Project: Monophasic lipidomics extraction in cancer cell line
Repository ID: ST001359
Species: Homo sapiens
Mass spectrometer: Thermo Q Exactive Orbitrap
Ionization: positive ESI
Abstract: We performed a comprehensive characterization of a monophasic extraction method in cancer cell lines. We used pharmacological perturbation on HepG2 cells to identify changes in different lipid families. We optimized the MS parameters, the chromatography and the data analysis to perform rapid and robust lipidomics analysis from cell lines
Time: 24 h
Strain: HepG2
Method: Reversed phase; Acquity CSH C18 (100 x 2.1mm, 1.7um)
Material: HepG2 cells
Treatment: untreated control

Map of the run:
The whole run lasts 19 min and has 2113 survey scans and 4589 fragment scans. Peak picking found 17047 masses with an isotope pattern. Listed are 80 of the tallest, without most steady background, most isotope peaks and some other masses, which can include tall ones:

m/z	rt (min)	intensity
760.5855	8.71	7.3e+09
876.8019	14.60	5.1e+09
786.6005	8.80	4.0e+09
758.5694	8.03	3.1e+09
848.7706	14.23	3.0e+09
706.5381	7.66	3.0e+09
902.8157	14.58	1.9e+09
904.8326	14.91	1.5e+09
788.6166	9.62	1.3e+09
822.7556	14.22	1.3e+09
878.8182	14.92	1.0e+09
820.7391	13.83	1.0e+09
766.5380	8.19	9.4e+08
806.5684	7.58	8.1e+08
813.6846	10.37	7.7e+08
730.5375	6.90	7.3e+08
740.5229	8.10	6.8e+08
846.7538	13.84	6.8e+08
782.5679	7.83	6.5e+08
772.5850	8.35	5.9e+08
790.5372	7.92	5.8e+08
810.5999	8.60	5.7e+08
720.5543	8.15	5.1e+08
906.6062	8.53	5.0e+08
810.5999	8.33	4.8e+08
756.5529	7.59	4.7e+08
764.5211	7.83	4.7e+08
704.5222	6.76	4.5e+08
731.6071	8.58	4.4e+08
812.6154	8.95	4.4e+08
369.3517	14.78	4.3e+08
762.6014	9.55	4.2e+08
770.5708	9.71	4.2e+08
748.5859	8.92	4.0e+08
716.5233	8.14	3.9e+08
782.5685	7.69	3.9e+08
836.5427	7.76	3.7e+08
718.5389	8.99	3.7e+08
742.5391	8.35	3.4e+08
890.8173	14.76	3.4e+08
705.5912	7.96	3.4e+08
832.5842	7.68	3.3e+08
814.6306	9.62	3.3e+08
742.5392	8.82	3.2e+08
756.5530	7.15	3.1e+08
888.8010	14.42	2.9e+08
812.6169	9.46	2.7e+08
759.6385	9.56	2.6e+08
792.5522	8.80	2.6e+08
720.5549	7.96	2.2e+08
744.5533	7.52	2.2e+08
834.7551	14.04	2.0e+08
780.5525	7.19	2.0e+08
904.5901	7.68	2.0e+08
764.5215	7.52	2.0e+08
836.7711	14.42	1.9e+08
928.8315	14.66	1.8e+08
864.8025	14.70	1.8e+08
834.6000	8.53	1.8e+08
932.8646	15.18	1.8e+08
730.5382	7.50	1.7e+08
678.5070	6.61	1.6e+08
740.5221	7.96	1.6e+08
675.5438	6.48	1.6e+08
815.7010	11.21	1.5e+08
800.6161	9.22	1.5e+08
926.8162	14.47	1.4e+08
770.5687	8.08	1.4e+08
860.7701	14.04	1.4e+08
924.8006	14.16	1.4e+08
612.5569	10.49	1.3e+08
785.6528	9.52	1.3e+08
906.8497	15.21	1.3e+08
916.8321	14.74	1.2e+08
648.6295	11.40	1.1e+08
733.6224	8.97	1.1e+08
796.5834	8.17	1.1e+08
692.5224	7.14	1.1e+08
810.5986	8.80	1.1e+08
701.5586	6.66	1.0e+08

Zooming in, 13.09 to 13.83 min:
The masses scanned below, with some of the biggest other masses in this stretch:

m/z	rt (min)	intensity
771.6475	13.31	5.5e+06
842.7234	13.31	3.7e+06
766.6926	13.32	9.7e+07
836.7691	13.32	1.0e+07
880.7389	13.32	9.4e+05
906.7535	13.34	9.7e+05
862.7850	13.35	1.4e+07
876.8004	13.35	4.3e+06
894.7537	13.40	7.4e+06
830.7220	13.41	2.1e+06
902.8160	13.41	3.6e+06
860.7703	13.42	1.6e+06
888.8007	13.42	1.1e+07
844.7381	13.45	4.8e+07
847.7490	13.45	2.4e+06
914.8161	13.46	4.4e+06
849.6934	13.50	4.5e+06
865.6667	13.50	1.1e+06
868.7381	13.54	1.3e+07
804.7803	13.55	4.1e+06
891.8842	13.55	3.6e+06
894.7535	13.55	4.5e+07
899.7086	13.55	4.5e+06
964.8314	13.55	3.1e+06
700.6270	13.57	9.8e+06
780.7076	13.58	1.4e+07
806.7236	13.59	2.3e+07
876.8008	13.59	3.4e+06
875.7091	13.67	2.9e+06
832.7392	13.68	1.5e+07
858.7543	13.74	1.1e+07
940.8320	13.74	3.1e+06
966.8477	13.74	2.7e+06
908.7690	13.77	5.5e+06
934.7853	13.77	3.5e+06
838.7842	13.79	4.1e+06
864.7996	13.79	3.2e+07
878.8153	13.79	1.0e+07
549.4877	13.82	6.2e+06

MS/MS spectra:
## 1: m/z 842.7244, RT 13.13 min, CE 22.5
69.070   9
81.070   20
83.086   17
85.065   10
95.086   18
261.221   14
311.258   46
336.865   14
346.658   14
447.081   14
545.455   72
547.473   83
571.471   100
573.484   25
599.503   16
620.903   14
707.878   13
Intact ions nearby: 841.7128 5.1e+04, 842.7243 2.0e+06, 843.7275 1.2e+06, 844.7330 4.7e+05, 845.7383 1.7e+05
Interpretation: Level 3: TG 50:5 | C53H92O6 | [M+NH4]+. Only the total of carbons and double bonds is known.
Annotated peaks: 599.503: C39H67O4+; 571.471: C37H63O4+; 547.473: C35H63O4+; 545.455: C35H61O4+; 311.258: C19H35O3+; 261.221: C18H29O+; 95.086: C7H11+; 85.065: C5H9O+; 83.086: C6H11+; 81.070: C6H9+; 69.070: C5H9+

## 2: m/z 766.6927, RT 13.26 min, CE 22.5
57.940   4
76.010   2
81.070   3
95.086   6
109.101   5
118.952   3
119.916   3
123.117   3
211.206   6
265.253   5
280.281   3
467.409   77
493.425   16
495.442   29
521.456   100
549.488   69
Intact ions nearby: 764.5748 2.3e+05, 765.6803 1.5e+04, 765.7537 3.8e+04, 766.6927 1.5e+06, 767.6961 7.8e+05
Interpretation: Lipid: TG 44:1 (C47H88O6, [M+NH4]+).
Annotated peaks: 549.488: C35H65O4+; 521.456: C33H61O4+; 495.442: C31H59O4+; 493.425: C31H57O4+; 467.409: C29H55O4+; 265.253: C18H33O+; 211.206: C14H27O+; 109.101: C8H13+; 95.086: C7H11+

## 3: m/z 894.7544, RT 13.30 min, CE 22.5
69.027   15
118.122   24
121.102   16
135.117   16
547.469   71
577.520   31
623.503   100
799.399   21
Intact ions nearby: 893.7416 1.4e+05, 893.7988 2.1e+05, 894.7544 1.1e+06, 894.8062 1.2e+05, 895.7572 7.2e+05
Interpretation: Composition C57H100NO6+; not identified further. Confidence 0.96. Class: Glycerolipids.
Annotated peaks: 623.503: C41H67O4+; 577.520: C37H69O4+; 547.469: C35H63O4+; 135.117: C10H15+; 121.102: C9H13+

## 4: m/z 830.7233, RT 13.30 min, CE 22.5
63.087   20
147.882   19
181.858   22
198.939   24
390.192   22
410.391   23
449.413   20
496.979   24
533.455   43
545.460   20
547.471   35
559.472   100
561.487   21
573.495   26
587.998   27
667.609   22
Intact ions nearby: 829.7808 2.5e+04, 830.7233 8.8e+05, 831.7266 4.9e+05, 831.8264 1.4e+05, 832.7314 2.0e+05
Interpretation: Composition C52H96NO6+; not identified further. Confidence 1.00. Class: Glycerolipids.
Annotated peaks: 561.487: C36H65O4+; 559.472: C36H63O4+; 547.471: C35H63O4+; 545.460: C35H61O4+; 533.455: C34H61O4+; 449.413: C33H53+; 410.391: C30H50+•

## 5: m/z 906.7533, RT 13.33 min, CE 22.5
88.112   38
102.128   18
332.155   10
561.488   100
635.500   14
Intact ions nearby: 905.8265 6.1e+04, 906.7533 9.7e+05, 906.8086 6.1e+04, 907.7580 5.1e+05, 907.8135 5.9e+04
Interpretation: Ion formula probably C58H100NO6+. Confidence 0.82. Class: Glycerolipids.
Annotated peaks: 635.500: C42H67O4+; 561.488: C36H65O4+

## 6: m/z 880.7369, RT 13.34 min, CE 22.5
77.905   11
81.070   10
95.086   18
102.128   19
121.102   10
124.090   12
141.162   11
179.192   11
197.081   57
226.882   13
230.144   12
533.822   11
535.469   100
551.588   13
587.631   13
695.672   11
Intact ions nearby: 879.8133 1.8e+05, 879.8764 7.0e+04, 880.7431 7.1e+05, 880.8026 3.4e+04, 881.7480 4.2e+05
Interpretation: Ion formula probably C56H98NO6+.
Annotated peaks: 695.672: C48H87O2+; 535.469: C34H63O4+; 197.081: C10H13O4+; 121.102: C9H13+; 95.086: C7H11+; 81.070: C6H9+

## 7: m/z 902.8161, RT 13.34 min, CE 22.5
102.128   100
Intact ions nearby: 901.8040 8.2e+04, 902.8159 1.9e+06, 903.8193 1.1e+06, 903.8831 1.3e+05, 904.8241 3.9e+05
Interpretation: Composition C57H108NO6+; not identified further. Confidence 0.97.

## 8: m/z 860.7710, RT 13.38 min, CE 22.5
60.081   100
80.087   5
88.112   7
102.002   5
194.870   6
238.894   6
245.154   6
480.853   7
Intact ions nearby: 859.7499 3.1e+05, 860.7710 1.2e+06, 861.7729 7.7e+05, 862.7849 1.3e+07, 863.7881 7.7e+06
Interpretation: Composition C54H102NO6+; not identified further. Confidence 0.90.
Annotated peaks: 245.154: C16H21O2+

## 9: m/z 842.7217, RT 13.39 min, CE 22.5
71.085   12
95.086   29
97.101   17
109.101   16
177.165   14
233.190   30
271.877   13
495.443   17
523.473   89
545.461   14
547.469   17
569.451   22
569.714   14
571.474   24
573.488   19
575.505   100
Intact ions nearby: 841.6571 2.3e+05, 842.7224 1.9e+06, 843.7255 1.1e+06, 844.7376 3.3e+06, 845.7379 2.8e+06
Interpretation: [M+NH4]+ of TG 50:5, C53H92O6 (rule-based lipid annotation).
Annotated peaks: 575.505: C37H67O4+; 573.488: C37H65O4+; 571.474: C37H63O4+; 547.469: C35H63O4+; 523.473: C33H63O4+; 233.190: C16H25O+; 109.101: C8H13+; 97.101: C7H13+; 95.086: C7H11+; 71.085: C5H11+

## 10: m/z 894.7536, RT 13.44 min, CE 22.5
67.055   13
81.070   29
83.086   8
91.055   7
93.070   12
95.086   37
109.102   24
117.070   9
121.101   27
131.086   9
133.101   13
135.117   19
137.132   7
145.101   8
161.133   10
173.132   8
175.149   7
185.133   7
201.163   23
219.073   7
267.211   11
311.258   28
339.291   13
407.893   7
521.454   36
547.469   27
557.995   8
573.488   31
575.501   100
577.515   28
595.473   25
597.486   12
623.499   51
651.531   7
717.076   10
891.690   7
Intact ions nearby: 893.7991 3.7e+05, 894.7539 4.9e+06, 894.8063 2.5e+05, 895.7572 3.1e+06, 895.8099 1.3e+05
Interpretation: triacylglycerol; TG 54:7; C57H96O6; [M+NH4]+. Only the total of carbons and double bonds is known.
Annotated peaks: 651.531: C43H71O4+; 597.486: C39H65O4+; 595.473: C39H63O4+; 575.501: C37H67O4+; 573.488: C37H65O4+; 547.469: C35H63O4+; 521.454: C33H61O4+; 339.291: C21H39O3+; 311.258: C19H35O3+; 267.211: C20H27+; 201.163: C15H21+; 185.133: C14H17+; 175.149: C13H19+; 173.132: C13H17+; 161.133: C12H17+; 145.101: C11H13+; 137.132: C10H17+; 135.117: C10H15+; 133.101: C10H13+; 131.086: C10H11+; 121.101: C9H13+; 117.070: C9H9+; 109.102: C8H13+; 95.086: C7H11+; 93.070: C7H9+; 91.055: C7H7+; 83.086: C6H11+; 81.070: C6H9+; 67.055: C5H7+

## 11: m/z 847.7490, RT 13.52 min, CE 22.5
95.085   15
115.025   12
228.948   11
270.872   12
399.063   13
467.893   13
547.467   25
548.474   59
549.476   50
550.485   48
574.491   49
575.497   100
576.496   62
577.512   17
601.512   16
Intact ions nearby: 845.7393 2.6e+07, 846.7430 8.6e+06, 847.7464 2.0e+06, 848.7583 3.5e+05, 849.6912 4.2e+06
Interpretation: Composition C52H99N2O6+; not identified further. Another ion of the same compound would help confirm this. Confidence 0.98.
Annotated peaks: 601.512: C34H69N2O6+; 577.512: C32H69N2O6+; 576.496: C36H66NO4+; 575.497: C32H67N2O6+; 550.485: C34H64NO4+; 549.476: C34H63NO4+•; 547.467: C30H63N2O6+; 95.085: C7H11+

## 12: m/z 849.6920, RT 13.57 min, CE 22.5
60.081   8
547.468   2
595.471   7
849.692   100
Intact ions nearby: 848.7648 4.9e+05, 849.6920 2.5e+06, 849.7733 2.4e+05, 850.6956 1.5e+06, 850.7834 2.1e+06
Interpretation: Ion formula probably C53H94NaO6+. Confidence 0.77. Class: Glycerolipids. This scan alone may not settle the call.
Annotated peaks: 849.692: C53H94NaO6+ (precursor); 547.468: C33H64NaO4+

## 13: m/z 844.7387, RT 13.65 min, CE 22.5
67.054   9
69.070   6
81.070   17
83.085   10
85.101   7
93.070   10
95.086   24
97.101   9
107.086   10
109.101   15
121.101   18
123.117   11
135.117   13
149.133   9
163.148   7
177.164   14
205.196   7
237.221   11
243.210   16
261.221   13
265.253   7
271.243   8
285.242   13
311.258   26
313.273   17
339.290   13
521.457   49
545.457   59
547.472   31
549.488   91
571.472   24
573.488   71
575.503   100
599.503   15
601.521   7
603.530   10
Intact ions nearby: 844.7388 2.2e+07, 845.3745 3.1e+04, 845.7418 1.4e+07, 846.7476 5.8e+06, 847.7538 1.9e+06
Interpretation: Elutes with scan 12, and together they fit one molecule, C53H94O6, as [M+Na]+ there and [M+NH4]+ here. [M+NH4]+ of TG 50:4, C53H94O6 (rule-based lipid annotation).
Annotated peaks: 601.521: C39H69O4+; 599.503: C39H67O4+; 575.503: C37H67O4+; 573.488: C37H65O4+; 571.472: C37H63O4+; 549.488: C35H65O4+; 547.472: C35H63O4+; 545.457: C35H61O4+; 521.457: C33H61O4+; 339.290: C21H39O3+; 313.273: C19H37O3+; 311.258: C19H35O3+; 285.242: C17H33O3+; 271.243: C20H31+; 265.253: C18H33O+; 261.221: C18H29O+; 243.210: C18H27+; 237.221: C16H29O+; 205.196: C15H25+; 177.164: C13H21+; 163.148: C12H19+; 149.133: C11H17+; 135.117: C10H15+; 123.117: C9H15+; 121.101: C9H13+; 109.101: C8H13+; 107.086: C8H11+; 97.101: C7H13+; 95.086: C7H11+; 93.070: C7H9+; 85.101: C6H13+; 83.085: C6H11+; 81.070: C6H9+; 69.070: C5H9+; 67.054: C5H7+

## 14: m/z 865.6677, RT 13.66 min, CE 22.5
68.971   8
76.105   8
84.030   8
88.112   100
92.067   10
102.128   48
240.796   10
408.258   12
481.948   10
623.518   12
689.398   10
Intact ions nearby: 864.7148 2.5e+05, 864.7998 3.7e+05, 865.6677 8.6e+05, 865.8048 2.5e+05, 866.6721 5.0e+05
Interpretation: Elutes with scan 12, and the two masses fit one molecule, C53H94O6, as [M+Na]+ there and [M+K]+ here. That would make the ion C53H94KO6+.

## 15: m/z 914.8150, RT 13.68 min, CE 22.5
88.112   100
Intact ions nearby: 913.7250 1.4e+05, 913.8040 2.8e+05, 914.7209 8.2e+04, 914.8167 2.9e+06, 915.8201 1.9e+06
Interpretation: Ion formula probably C58H108NO6+. This scan alone may not settle the call. Confidence 0.81.

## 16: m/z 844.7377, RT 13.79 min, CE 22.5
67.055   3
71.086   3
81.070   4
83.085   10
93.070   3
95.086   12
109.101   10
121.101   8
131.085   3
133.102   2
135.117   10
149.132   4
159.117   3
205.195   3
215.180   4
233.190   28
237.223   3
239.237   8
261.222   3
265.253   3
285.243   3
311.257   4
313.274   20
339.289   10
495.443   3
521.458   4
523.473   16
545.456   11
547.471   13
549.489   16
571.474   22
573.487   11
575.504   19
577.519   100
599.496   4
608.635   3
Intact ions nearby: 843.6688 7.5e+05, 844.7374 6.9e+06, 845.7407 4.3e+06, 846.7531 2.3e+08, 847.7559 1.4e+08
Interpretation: This mass peaks at the same time as that of scan 12, and the two masses fit one molecule, C53H94O6, as [M+Na]+ there and [M+NH4]+ here. Level 3: TG 50:4 | C53H94O6 | [M+NH4]+.
Annotated peaks: 577.519: C37H69O4+; 575.504: C37H67O4+; 573.487: C37H65O4+; 571.474: C37H63O4+; 549.489: C35H65O4+; 547.471: C35H63O4+; 545.456: C35H61O4+; 523.473: C33H63O4+; 521.458: C33H61O4+; 339.289: C21H39O3+; 313.274: C19H37O3+; 239.237: C16H31O+; 233.190: C16H25O+; 135.117: C10H15+; 121.101: C9H13+; 109.101: C8H13+; 95.086: C7H11+; 83.085: C6H11+

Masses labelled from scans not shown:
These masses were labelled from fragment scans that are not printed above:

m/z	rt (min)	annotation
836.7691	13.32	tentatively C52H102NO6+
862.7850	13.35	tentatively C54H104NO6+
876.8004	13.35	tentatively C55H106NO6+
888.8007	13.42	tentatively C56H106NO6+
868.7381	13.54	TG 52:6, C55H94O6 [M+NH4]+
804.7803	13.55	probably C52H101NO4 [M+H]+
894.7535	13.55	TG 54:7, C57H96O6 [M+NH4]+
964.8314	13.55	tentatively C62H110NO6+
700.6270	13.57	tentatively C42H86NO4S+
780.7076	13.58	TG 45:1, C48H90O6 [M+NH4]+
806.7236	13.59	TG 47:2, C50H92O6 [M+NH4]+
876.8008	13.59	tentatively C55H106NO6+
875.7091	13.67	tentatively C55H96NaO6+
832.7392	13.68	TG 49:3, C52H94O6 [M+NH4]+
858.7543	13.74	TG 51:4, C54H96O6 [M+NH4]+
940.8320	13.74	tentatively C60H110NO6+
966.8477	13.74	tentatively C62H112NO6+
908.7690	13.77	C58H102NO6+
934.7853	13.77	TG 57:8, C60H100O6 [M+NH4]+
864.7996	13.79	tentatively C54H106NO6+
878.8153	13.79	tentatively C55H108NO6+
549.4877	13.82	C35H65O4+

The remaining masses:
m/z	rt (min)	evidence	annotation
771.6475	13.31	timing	probably [M+Na]+ of the molecule that gives 766.6926 (TG 44:1)
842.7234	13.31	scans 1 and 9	TG 50:5, C53H92O6 [M+NH4]+
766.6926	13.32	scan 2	TG 44:1, C47H88O6 [M+NH4]+
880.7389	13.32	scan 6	tentatively C56H98NO6+
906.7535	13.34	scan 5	tentatively C58H100NO6+
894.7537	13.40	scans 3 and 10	TG 54:7, C57H96O6 [M+NH4]+
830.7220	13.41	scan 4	C52H96NO6+
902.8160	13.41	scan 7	C57H108NO6+
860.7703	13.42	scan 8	C54H102NO6+
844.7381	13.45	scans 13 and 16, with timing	probably [M+NH4]+ of the molecule that gives 849.6934 (tentatively C53H94O6)
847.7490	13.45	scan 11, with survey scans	probably an isotope peak of 844.7381, and not the ion that its scan alone suggests
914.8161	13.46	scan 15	tentatively C58H108NO6+
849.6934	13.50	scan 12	tentatively C53H94NaO6+, which with 844.7381 and 865.6667 fits [M+Na]+ of C53H94O6
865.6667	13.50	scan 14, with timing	probably [M+K]+ of the molecule that gives 849.6934 (tentatively C53H94O6)
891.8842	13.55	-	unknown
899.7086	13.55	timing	probably [M+Na]+ of the molecule that gives 894.7535 (TG 54:7)
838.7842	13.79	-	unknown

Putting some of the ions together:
- At 13.32 min, 2 masses probably come from one molecule, TG 44:1 (C47H88O6): 766.6926 [M+NH4]+ and 771.6475 [M+Na]+.
- At 13.50 min, 3 masses probably come from one molecule, C53H94O6: 849.6934 [M+Na]+, 844.7381 [M+NH4]+ and 865.6667 [M+K]+.
- At 13.55 min, 2 masses probably come from one molecule, TG 54:7 (C57H96O6): 894.7535 [M+NH4]+ and 899.7086 [M+Na]+.